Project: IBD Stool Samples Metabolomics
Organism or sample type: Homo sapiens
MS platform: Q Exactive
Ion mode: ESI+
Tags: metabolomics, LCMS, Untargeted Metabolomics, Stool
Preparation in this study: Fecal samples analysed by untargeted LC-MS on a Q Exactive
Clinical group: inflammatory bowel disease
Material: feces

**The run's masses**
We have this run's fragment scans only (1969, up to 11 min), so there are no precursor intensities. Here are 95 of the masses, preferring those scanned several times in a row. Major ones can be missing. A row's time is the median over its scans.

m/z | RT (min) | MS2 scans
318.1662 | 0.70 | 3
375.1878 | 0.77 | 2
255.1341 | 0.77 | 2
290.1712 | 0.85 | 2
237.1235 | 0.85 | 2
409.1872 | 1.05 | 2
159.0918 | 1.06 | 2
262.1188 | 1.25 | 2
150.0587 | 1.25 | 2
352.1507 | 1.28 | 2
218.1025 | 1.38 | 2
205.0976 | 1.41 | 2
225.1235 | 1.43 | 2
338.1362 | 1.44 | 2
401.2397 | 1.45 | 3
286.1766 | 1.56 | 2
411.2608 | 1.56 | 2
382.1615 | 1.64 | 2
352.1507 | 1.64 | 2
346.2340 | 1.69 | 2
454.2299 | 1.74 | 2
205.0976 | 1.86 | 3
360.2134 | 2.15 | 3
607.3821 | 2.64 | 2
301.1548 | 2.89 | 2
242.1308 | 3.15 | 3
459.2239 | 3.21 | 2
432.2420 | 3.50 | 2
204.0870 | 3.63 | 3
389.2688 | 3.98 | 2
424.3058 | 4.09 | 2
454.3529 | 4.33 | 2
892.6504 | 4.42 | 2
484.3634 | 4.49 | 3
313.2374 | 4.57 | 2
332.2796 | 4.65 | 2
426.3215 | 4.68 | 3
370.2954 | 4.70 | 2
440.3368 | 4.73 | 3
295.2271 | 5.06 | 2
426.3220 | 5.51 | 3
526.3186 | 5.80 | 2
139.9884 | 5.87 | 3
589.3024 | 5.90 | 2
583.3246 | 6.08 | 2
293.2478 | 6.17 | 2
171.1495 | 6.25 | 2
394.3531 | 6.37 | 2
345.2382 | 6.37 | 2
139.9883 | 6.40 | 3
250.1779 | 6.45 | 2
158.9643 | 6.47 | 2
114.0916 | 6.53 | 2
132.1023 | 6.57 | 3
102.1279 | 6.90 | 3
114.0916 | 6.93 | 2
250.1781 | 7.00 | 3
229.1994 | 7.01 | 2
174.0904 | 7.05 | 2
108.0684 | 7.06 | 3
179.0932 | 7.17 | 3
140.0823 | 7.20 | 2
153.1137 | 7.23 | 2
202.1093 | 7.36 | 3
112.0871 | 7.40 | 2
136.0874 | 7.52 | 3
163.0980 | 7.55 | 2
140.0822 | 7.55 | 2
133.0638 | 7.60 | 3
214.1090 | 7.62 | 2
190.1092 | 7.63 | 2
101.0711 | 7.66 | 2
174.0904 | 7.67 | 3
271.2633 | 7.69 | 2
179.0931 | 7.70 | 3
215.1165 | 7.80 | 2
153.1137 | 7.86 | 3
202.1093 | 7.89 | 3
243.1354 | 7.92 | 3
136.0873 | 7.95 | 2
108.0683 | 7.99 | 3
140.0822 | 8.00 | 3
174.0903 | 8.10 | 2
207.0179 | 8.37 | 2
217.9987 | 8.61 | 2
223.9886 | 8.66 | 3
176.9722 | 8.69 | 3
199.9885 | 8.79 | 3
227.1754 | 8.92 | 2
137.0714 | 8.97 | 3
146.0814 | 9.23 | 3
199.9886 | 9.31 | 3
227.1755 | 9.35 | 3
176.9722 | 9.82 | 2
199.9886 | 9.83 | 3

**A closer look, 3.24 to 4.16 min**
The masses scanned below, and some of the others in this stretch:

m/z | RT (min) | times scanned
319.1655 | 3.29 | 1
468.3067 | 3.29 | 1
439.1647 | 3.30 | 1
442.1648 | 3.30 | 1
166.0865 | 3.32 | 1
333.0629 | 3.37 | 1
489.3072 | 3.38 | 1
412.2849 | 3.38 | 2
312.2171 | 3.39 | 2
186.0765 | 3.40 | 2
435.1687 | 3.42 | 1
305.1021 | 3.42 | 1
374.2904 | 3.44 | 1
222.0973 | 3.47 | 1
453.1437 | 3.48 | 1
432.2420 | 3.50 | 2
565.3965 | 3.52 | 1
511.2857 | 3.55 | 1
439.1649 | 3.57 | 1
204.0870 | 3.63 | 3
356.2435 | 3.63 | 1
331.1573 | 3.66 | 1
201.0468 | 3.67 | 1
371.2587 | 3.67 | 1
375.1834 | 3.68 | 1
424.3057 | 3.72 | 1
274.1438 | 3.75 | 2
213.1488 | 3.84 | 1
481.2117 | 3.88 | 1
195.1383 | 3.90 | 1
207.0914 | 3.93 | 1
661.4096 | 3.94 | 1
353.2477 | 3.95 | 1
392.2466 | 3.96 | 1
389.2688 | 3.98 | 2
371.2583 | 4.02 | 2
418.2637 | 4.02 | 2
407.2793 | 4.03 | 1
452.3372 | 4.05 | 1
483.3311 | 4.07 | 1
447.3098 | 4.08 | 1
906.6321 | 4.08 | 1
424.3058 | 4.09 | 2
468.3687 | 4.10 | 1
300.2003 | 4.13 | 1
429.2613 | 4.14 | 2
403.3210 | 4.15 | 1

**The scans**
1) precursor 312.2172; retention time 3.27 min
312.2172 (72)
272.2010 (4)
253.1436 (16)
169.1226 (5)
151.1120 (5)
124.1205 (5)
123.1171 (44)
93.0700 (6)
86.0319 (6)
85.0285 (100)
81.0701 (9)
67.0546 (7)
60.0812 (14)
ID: CAR 10:2, C17H29NO4, [M+H]+; acylcarnitine by its class-specific fragments.
Peaks: 60.0812 = C3H10N+ | 67.0546 = C5H7+ | 81.0701 = C6H9+ | 85.0285 = C4H5O2+ | 93.0700 = C7H9+ | 123.1171 = C9H15+ | 151.1120 = C10H15O+ | 169.1226 = C10H17O2+ | 253.1436 = C14H21O4+ (loss of C3H9N) | 312.2172 = C17H30NO4+ (precursor)

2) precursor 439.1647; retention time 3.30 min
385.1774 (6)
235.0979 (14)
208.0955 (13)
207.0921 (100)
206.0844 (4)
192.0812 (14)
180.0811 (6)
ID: [M+H]+ of C22H23ClN6O2; a weak lead is CC(O)CCc1nc(Cl)c(CO)n1Cc1ccc(-c2ccccc2-c2nn[nH]n2)cc1 or something close to it. Confidence 0.52.
Peaks: 180.0811 = C13H10N+ | 192.0812 = C14H10N+ | 207.0921 = C14H11N2+ | 235.0979 = C14H11N4+ | 385.1774 = C22H21N6O+
Ranked candidates for C22H23ClN6O2 [M+H]+: CC(O)CCc1nc(Cl)c(CO)n1Cc1ccc(-c2ccccc2-c2nn[nH]n2)cc1: 0.41 | CCCC(O)c1nc(Cl)c(CO)n1Cc1ccc(-c2ccccc2-c2nn[nH]n2)cc1: 0.06 | not listed: 0.53

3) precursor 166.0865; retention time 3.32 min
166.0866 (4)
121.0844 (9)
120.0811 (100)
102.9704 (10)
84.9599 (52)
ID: [M+H]+ of C9H11NO2, probably Phenylalanine, NC(Cc1ccccc1)C(=O)O. Confidence 0.83.
Peaks: 120.0811 = C8H10N+ phenylalanine immonium | 166.0866 = C9H12NO2+ (precursor)
Ranked candidates for C9H11NO2 [M+H]+: Phenylalanine, NC(Cc1ccccc1)C(=O)O: 0.83 | not listed: 0.17

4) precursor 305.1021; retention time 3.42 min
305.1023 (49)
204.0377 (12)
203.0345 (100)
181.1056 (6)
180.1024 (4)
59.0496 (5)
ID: [M+H]+ of C16H16O6, probably Oxypeucedanin, CC(C)(O)C(O)COc1c2ccoc2cc2oc(=O)ccc12. Confidence 0.78. Class: Coumarins and derivatives.
Peaks: 59.0496 = C3H7O+ | 203.0345 = C11H7O4+ from *Oc1c2ccoc2cc2oc(=O)ccc12 | 305.1023 = C16H17O6+ (precursor)
Ranked candidates for C16H16O6 [M+H]+: Oxypeucedanin, CC(C)(O)C(O)COc1c2ccoc2cc2oc(=O)ccc12: 0.78 | not listed: 0.22

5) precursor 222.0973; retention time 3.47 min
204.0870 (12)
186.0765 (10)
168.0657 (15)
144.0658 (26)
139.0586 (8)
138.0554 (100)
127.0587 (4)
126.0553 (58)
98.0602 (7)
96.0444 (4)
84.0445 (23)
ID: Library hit: N-acetylglucosamine; C8H15NO6; [M+H]+; O1C(O)C(N=C(C)O)C(O)C(O)C1CO. The isomer N-Acetyl-D-Mannosamine (CC(O)=NC(C=O)C(O)C(O)C(O)CO) fits about as well. (Organic oxygen compounds > Organooxygen compounds).
Peaks: 84.0445 = C4H6NO+ | 96.0444 = C5H6NO+ | 98.0602 = C5H8NO+ | 126.0553 = C6H8NO2+ | 138.0554 = C7H8NO2+ | 144.0658 = C6H10NO3+ (loss of C2H6O3) | 168.0657 = C8H10NO3+ (loss of 3 H2O) | 186.0765 = C8H12NO4+ (loss of 2 H2O) | 204.0870 = C8H14NO5+ (loss of H2O)

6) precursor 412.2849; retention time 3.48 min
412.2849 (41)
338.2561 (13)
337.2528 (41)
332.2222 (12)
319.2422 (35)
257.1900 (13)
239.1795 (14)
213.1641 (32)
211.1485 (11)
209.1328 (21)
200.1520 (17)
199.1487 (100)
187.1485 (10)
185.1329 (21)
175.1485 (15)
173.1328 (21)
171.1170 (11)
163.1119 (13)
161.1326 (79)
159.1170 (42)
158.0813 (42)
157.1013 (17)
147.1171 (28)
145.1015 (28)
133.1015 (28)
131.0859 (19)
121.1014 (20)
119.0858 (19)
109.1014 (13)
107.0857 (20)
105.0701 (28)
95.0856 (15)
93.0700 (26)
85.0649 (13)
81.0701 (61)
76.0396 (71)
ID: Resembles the [M+H-2H2O]+ spectrum of Glycoursodeoxycholic acid (CC(CCC(=O)NCC(=O)O)C1CCC2C3C(O)CC4CC(O)CCC4(C)C3CCC12C, m/z 414.3003); the precursor differs by -H2. That gives C26H38NO3+. The scaffold is a hypothesis.
Peaks: 76.0396 = C2H6NO2+ | 81.0701 = C6H9+ | 85.0649 = C5H9O+ | 93.0700 = C7H9+ | 95.0856 = C7H11+ | 105.0701 = C8H9+ | 107.0857 = C8H11+ | 109.1014 = C8H13+ | 119.0858 = C9H11+ | 121.1014 = C9H13+ | 131.0859 = C10H11+ | 133.1015 = C10H13+ | 145.1015 = C11H13+ | 147.1171 = C11H15+ | 157.1013 = C12H13+ | 158.0813 = C7H12NO3+ | 159.1170 = C12H15+ | 161.1326 = C12H17+ | 163.1119 = C11H15O+ | 171.1170 = C13H15+ | 173.1328 = C13H17+ | 175.1485 = C13H19+ | 185.1329 = C14H17+ | 187.1485 = C14H19+ | 199.1487 = C15H19+ | 209.1328 = C16H17+ | 211.1485 = C16H19+ | 213.1641 = C16H21+ | 239.1795 = C18H23+ | 319.2422 = C24H31+ (loss of C2H7NO3) | 337.2528 = C24H33O+ (loss of C2H5NO2) | 412.2849 = C26H38NO3+ (precursor)

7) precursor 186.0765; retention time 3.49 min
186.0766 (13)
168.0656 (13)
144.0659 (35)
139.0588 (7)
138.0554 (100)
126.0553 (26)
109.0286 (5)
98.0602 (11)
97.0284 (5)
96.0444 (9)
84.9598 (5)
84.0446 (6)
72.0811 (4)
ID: Comes out with scan 5, and together they fit one molecule, C8H15NO6, as [M+H]+ there and [M+H-2H2O]+ here. So this ion is probably C8H12NO4+.
Peaks: 72.0811 = C4H10N+ | 84.0446 = C4H6NO+ | 96.0444 = C5H6NO+ (loss of C3H6O3) | 97.0284 = C5H5O2+ (loss of C3H7NO2) | 98.0602 = C5H8NO+ (loss of C3H4O3) | 109.0286 = C6H5O2+ (loss of C2H7NO2) | 126.0553 = C6H8NO2+ (loss of C2H4O2) | 138.0554 = C7H8NO2+ (loss of CH4O2) | 144.0659 = C6H10NO3+ (loss of C2H2O) | 168.0656 = C8H10NO3+ (loss of H2O) | 186.0766 = C8H12NO4+ (precursor)

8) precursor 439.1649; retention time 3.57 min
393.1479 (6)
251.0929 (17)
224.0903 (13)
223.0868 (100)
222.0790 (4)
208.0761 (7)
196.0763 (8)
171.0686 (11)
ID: Likely formula C22H23ClN6O2 ([M+H]+, ion C22H24ClN6O2+). Confidence 0.98.
Peaks: 171.0686 = C8H12ClN2+ | 196.0763 = C13H10NO+ | 208.0761 = C14H10NO+ | 222.0790 = C11H13ClN3+ | 223.0868 = C14H11N2O+ | 251.0929 = C14H11N4O+

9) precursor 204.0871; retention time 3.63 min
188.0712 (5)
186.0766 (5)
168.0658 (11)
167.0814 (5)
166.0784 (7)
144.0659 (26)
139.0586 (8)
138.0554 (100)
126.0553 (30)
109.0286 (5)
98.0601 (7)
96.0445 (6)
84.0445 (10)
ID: [M+H-H2O]+, C8H15NO6, C(C)(O)=NC1C(O)OC(CO)C(O)C1O, N-acetylglucosamine [level 2] The isomer N-Acetyl-D-Mannosamine (CC(O)=NC(C=O)C(O)C(O)C(O)CO) fits about as well. Class: Organic oxygen compounds / Organooxygen compounds.
Peaks: 84.0445 = C4H6NO+ | 96.0445 = C5H6NO+ | 98.0601 = C5H8NO+ | 109.0286 = C6H5O2+ | 126.0553 = C6H8NO2+ (loss of C2H6O3) | 138.0554 = C7H8NO2+ | 144.0659 = C6H10NO3+ (loss of C2H4O2) | 168.0658 = C8H10NO3+ (loss of 2 H2O) | 186.0766 = C8H12NO4+ (loss of H2O)

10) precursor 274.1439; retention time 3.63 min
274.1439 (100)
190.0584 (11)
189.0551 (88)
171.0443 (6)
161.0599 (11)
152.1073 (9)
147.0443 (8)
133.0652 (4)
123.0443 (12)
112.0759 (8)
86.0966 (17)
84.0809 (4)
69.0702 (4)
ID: Ion formula C16H20NO3+; adduct and structure open. Confidence 1.00. Class: Piperidines.
Peaks: 69.0702 = C5H9+ | 84.0809 = C5H10N+ | 86.0966 = C5H12N+ | 112.0759 = C6H10NO+ | 123.0443 = C7H7O2+ | 133.0652 = C9H9O+ | 147.0443 = C9H7O2+ | 152.1073 = C9H14NO+ | 161.0599 = C10H9O2+ | 171.0443 = C11H7O2+ | 189.0551 = C11H9O3+ (loss of C5H11N) | 274.1439 = C16H20NO3+ (precursor)

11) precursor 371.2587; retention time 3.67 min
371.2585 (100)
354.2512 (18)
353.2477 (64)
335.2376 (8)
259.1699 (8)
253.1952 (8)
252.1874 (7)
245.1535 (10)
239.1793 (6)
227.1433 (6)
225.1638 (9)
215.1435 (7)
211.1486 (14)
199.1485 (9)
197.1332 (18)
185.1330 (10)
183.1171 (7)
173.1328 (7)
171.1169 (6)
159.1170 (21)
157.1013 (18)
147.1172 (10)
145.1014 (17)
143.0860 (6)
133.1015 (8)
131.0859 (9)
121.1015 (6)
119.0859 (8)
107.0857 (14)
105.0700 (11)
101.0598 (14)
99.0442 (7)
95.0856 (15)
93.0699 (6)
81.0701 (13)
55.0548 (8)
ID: Ion formula C24H35O3+; adduct and structure open. Confidence 1.00. Class: Steroids and steroid derivatives. Possibly formed in the source.
Peaks: 55.0548 = C4H7+ | 81.0701 = C6H9+ | 93.0699 = C7H9+ | 95.0856 = C7H11+ | 99.0442 = C5H7O2+ | 101.0598 = C5H9O2+ | 105.0700 = C8H9+ | 107.0857 = C8H11+ | 119.0859 = C9H11+ | 121.1015 = C9H13+ | 131.0859 = C10H11+ | 133.1015 = C10H13+ | 143.0860 = C11H11+ | 145.1014 = C11H13+ | 147.1172 = C11H15+ | 157.1013 = C12H13+ | 159.1170 = C12H15+ | 171.1169 = C13H15+ | 173.1328 = C13H17+ | 183.1171 = C14H15+ | 185.1330 = C14H17+ | 197.1332 = C15H17+ | 199.1485 = C15H19+ | 211.1486 = C16H19+ | 215.1435 = C15H19O+ | 225.1638 = C17H21+ | 227.1433 = C16H19O+ | 239.1793 = C18H23+ | 245.1535 = C16H21O2+ | 252.1874 = C19H24+• | 253.1952 = C19H25+ | 259.1699 = C17H23O2+ | 335.2376 = C24H31O+ (loss of 2 H2O) | 353.2477 = C24H33O2+ (loss of H2O) | 371.2585 = C24H35O3+ (precursor)

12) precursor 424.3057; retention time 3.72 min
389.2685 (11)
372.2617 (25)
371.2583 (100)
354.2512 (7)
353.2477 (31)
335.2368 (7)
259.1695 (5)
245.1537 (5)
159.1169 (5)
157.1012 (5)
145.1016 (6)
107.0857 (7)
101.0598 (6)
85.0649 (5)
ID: [M+NH4]+ of C24H38O5; best candidate, uncertain: 3-Dehydrocholic acid, CC(CCC(=O)O)C1CCC2C3C(O)CC4CC(=O)CCC4(C)C3CC(O)C12C. Confidence 0.51. Class: Steroids and steroid derivatives.
Peaks: 85.0649 = C5H9O+ | 101.0598 = C5H9O2+ | 107.0857 = C8H11+ | 145.1016 = C11H13+ | 157.1012 = C12H13+ | 159.1169 = C12H15+ | 335.2368 = C24H31O+ | 353.2477 = C24H33O2+ | 371.2583 = C24H35O3+ (loss of 2 H2O + NH3) | 389.2685 = C24H37O4+ (loss of H2O + NH3)
Ranked candidates for C24H38O5 [M+NH4]+: 3-Dehydrocholic acid, CC(CCC(=O)O)C1CCC2C3C(O)CC4CC(=O)CCC4(C)C3CC(O)C12C: 0.51 | 6alpha,7alpha-Dihydroxy-3-oxo-5beta-cholan-24-oic Acid, CC(CCC(=O)O)C1CCC2C3C(O)C(O)C4CC(=O)CCC4(C)C3CCC12C: 0.06 | 6beta,12alpha-Dihydroxy-3-oxo-5beta-cholan-24-oic Acid, CC(CCC(=O)O)C1CCC2C3CC(O)C4CC(=O)CCC4(C)C3CC(O)C12C: 0.05 | CC(CCC(=O)O)C1CCC2C3CCC4CC(O)CC(=O)C4(C)C3CC(O)C12C: 0.05 | not listed: 0.33

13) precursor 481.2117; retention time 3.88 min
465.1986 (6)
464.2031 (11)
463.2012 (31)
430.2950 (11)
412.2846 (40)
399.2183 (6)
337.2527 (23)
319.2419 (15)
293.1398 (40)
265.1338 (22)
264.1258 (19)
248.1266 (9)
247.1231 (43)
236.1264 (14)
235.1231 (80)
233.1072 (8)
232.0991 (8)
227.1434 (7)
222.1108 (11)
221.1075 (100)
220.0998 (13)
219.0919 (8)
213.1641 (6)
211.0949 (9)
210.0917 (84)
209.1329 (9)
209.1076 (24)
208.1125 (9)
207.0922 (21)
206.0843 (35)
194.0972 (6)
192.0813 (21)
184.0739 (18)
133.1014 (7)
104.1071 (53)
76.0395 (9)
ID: Precursor loses H2O to 463.2012. Small ions: 133.1014 C10H13+, 104.1071 C5H14NO+, 76.0395 C2H6NO2+. Ranked ion formulas (unconfirmed): C22H33N4O6S+ 0.31. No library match.

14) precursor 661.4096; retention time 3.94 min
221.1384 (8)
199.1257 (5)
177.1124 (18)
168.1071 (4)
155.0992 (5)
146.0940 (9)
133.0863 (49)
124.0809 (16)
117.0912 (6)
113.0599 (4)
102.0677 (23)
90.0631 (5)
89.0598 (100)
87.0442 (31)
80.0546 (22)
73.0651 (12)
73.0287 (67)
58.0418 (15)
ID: Small ions: 133.0863 C6H13O3+, 117.0912 C6H13O2+, 89.0598 C4H9O2+, 87.0442 C4H7O2+, 73.0651 C4H9O+, 73.0287 C3H5O2+. No formula scored well. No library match.

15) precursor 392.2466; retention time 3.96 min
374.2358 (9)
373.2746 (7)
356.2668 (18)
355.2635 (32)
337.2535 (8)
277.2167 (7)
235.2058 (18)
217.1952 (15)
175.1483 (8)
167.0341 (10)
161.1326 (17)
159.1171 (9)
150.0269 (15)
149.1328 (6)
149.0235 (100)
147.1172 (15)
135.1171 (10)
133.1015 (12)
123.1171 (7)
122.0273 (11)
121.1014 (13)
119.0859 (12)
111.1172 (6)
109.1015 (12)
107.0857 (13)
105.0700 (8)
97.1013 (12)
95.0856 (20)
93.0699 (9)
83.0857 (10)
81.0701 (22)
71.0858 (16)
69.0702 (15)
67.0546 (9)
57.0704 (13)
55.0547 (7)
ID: Small ions: 161.1326 C12H17+, 159.1171 C12H15+, 149.1328 C11H17+, 147.1172 C11H15+, 135.1171 C10H15+, 133.1015 C10H13+, 123.1171 C9H15+, 121.1014 C9H13+, 119.0859 C9H11+, 111.1172 C8H15+, 109.1015 C8H13+, 107.0857 C8H11+, 105.0700 C8H9+, 97.1013 C7H13+, 95.0856 C7H11+, 93.0699 C7H9+, 83.0857 C6H11+, 81.0701 C6H9+, 71.0858 C5H11+, 69.0702 C5H9+, 67.0546 C5H7+, 57.0704 C4H9+, 55.0547 C4H7+. No formula scored well. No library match.

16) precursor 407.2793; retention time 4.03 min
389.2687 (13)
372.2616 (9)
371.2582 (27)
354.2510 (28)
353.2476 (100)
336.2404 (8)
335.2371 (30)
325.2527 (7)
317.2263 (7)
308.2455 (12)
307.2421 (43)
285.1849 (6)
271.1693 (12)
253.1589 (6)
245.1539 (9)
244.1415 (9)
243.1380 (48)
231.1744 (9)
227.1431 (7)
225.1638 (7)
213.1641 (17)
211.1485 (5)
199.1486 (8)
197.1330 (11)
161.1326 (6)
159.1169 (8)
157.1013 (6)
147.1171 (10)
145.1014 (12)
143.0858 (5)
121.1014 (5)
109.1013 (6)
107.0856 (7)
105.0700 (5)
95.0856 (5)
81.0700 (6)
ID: Neutral formula C24H38O5 ([M+H]+); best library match 3-alpha-7-beta-12-keto, SMILES CC(CCC(=O)O)C1CCC2C3C(O)CC4CC(O)CCC4(C)C3CC(=O)C12C. Compound class: Steroids and steroid derivatives.
Peaks: 81.0700 = C6H9+ | 95.0856 = C7H11+ | 105.0700 = C8H9+ | 107.0856 = C8H11+ | 109.1013 = C8H13+ | 121.1014 = C9H13+ | 143.0858 = C11H11+ | 145.1014 = C11H13+ | 147.1171 = C11H15+ | 157.1013 = C12H13+ | 159.1169 = C12H15+ | 161.1326 = C12H17+ | 197.1330 = C15H17+ | 199.1486 = C15H19+ | 211.1485 = C16H19+ | 213.1641 = C16H21+ | 231.1744 = C16H23O+ | 245.1539 = C16H21O2+ | 307.2421 = C23H31+ | 317.2263 = C24H29+ | 325.2527 = C23H33O+ | 335.2371 = C24H31O+ | 353.2476 = C24H33O2+ (loss of 3 H2O) | 371.2582 = C24H35O3+ (loss of 2 H2O) | 389.2687 = C24H37O4+ (loss of H2O)

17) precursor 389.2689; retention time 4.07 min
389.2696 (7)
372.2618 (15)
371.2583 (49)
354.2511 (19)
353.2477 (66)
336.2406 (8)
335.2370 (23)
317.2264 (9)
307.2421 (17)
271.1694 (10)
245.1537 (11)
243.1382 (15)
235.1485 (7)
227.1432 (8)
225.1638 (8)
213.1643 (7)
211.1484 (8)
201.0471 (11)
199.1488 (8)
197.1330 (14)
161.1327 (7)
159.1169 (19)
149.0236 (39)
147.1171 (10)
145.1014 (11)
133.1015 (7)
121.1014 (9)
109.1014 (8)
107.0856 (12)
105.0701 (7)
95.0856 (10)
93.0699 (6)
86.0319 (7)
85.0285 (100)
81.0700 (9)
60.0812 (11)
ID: Comes out with scan 16, and together they fit one molecule, C24H38O5, as [M+H]+ there and [M+H-H2O]+ here. That would make the ion C24H37O4+.
Peaks: 81.0700 = C6H9+ | 85.0285 = C4H5O2+ | 93.0699 = C7H9+ | 95.0856 = C7H11+ | 105.0701 = C8H9+ | 107.0856 = C8H11+ | 109.1014 = C8H13+ | 121.1014 = C9H13+ | 133.1015 = C10H13+ | 145.1014 = C11H13+ | 147.1171 = C11H15+ | 149.0236 = C8H5O3+ | 159.1169 = C12H15+ | 161.1327 = C12H17+ | 197.1330 = C15H17+ | 199.1488 = C15H19+ | 211.1484 = C16H19+ | 213.1643 = C16H21+ | 225.1638 = C17H21+ | 227.1432 = C16H19O+ | 243.1382 = C16H19O2+ | 245.1537 = C16H21O2+ | 271.1694 = C18H23O2+ | 307.2421 = C23H31+ | 317.2264 = C24H29+ | 335.2370 = C24H31O+ (loss of 3 H2O) | 353.2477 = C24H33O2+ (loss of 2 H2O) | 371.2583 = C24H35O3+ (loss of H2O) | 389.2696 = C24H37O4+ (precursor)

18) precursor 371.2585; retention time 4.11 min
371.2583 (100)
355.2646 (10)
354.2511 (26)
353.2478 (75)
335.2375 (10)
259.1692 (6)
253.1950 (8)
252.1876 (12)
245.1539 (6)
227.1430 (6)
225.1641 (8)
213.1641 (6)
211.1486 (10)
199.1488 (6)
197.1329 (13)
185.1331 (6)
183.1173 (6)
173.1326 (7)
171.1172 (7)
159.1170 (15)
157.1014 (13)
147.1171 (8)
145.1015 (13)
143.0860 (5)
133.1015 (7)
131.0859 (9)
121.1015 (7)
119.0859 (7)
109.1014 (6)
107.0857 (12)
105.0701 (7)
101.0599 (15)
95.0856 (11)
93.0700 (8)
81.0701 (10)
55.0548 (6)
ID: Elutes with scan 16, and the two masses fit one molecule, C24H38O5, as [M+H]+ there and [M+H-2H2O]+ here. That would make the ion C24H35O3+.
Peaks: 55.0548 = C4H7+ | 81.0701 = C6H9+ | 93.0700 = C7H9+ | 95.0856 = C7H11+ | 101.0599 = C5H9O2+ | 105.0701 = C8H9+ | 107.0857 = C8H11+ | 109.1014 = C8H13+ | 119.0859 = C9H11+ | 121.1015 = C9H13+ | 131.0859 = C10H11+ | 133.1015 = C10H13+ | 143.0860 = C11H11+ | 145.1015 = C11H13+ | 147.1171 = C11H15+ | 157.1014 = C12H13+ | 159.1170 = C12H15+ | 171.1172 = C13H15+ | 173.1326 = C13H17+ | 183.1173 = C14H15+ | 185.1331 = C14H17+ | 197.1329 = C15H17+ | 199.1488 = C15H19+ | 211.1486 = C16H19+ | 213.1641 = C16H21+ | 225.1641 = C17H21+ | 227.1430 = C16H19O+ | 245.1539 = C16H21O2+ | 252.1876 = C19H24+• | 253.1950 = C19H25+ | 259.1692 = C17H23O2+ | 335.2375 = C24H31O+ (loss of 2 H2O) | 353.2478 = C24H33O2+ (loss of H2O) | 371.2583 = C24H35O3+ (precursor)

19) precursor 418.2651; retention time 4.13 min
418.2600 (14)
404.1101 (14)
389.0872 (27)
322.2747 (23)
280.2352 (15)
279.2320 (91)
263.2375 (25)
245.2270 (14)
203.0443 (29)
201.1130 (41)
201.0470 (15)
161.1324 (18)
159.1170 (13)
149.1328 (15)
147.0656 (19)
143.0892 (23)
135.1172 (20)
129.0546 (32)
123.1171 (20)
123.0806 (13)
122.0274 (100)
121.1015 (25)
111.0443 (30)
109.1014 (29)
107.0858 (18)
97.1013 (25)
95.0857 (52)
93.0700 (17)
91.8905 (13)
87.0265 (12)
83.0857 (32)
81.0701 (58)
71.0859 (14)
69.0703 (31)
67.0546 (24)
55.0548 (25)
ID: Small ions: 161.1324 C12H17+, 159.1170 C12H15+, 149.1328 C11H17+, 147.0656 C6H11O4+, 135.1172 C10H15+, 129.0546 C6H9O3+, 123.1171 C9H15+, 123.0806 C8H11O+, 121.1015 C9H13+, 111.0443 C6H7O2+, 109.1014 C8H13+, 107.0858 C8H11+, 97.1013 C7H13+, 95.0857 C7H11+, 93.0700 C7H9+, 83.0857 C6H11+, 81.0701 C6H9+, 71.0859 C5H11+, 69.0703 C5H9+, 67.0546 C5H7+, 55.0548 C4H7+. No formula scored well. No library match.

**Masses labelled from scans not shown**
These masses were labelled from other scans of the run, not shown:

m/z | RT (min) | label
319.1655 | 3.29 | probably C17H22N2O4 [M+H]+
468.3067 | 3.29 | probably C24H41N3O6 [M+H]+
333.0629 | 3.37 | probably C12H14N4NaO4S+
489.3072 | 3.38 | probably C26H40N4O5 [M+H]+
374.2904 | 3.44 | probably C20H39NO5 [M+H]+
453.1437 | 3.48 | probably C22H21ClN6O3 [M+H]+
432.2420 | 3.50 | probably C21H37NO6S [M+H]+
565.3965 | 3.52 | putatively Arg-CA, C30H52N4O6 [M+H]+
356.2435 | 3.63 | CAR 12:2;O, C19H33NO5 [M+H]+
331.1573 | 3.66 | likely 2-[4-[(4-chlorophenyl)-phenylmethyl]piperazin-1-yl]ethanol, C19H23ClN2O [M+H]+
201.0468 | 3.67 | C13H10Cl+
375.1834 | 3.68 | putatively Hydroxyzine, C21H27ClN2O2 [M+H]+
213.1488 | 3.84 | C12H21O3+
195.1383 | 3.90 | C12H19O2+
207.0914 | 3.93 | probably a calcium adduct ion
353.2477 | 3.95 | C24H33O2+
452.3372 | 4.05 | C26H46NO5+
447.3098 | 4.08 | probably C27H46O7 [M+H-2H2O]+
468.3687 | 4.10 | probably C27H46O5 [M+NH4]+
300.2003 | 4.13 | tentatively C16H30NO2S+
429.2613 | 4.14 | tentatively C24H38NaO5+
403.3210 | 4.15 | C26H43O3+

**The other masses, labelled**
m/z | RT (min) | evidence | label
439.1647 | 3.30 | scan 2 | tentatively CC(O)CCc1nc(Cl)c(CO)n1Cc1ccc(-c2ccccc2-c2nn[nH]n2)cc1 or an isomer, C22H23ClN6O2 [M+H]+
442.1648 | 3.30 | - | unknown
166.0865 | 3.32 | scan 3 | likely Phenylalanine, C9H11NO2 [M+H]+
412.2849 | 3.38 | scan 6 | C26H38NO3+
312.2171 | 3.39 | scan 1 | CAR 10:2, C17H29NO4 [M+H]+
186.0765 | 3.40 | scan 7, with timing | probably [M+H-2H2O]+ of the molecule that gives 222.0973 (putatively N-acetylglucosamine or an isomer)
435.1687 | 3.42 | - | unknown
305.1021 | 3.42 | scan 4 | likely Oxypeucedanin, C16H16O6 [M+H]+
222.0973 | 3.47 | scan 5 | putatively N-acetylglucosamine or an isomer, C8H15NO6 [M+H]+
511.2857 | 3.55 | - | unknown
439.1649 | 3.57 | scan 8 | probably C22H23ClN6O2 [M+H]+
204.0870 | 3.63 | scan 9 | putatively N-acetylglucosamine or an isomer, C8H15NO6 [M+H-H2O]+
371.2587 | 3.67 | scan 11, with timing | probably [M+H-2H2O]+ of the molecule that gives 424.3057 (tentatively 3-Dehydrocholic acid)
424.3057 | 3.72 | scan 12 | tentatively 3-Dehydrocholic acid, C24H38O5 [M+NH4]+
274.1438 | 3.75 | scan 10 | C16H20NO3+
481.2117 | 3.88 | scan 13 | unknown
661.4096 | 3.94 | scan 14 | unknown
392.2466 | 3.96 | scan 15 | unknown
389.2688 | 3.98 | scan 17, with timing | probably [M+H-H2O]+ of the molecule that gives 407.2793 (putatively 3-alpha-7-beta-12-keto)
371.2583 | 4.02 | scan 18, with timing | probably [M+H-2H2O]+ of the molecule that gives 407.2793 (putatively 3-alpha-7-beta-12-keto)
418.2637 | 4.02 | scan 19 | unknown
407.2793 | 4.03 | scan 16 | putatively 3-alpha-7-beta-12-keto, C24H38O5 [M+H]+
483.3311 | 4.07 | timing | probably [M+H]+ of the molecule that gives 447.3098 (C27H46O7)
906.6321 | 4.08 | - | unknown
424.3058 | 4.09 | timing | probably [M+NH4]+ of the molecule that gives 407.2793 (putatively 3-alpha-7-beta-12-keto)

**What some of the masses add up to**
- At 3.47 min, 2 masses probably come from one molecule, putatively N-acetylglucosamine or an isomer (C8H15NO6): 222.0973 [M+H]+ and 186.0765 [M+H-2H2O]+.
- At 3.72 min, 2 masses probably come from one molecule, tentatively 3-Dehydrocholic acid (C24H38O5): 424.3057 [M+NH4]+ and 371.2587 [M+H-2H2O]+.
- At 4.03 min, 4 masses probably come from one molecule, putatively 3-alpha-7-beta-12-keto (C24H38O5): 407.2793 [M+H]+, 424.3058 [M+NH4]+, 389.2688 [M+H-H2O]+ and 371.2583 [M+H-2H2O]+.
- At 4.08 min, 2 masses probably come from one molecule, C27H46O7: 447.3098 [M+H-2H2O]+ and 483.3311 [M+H]+.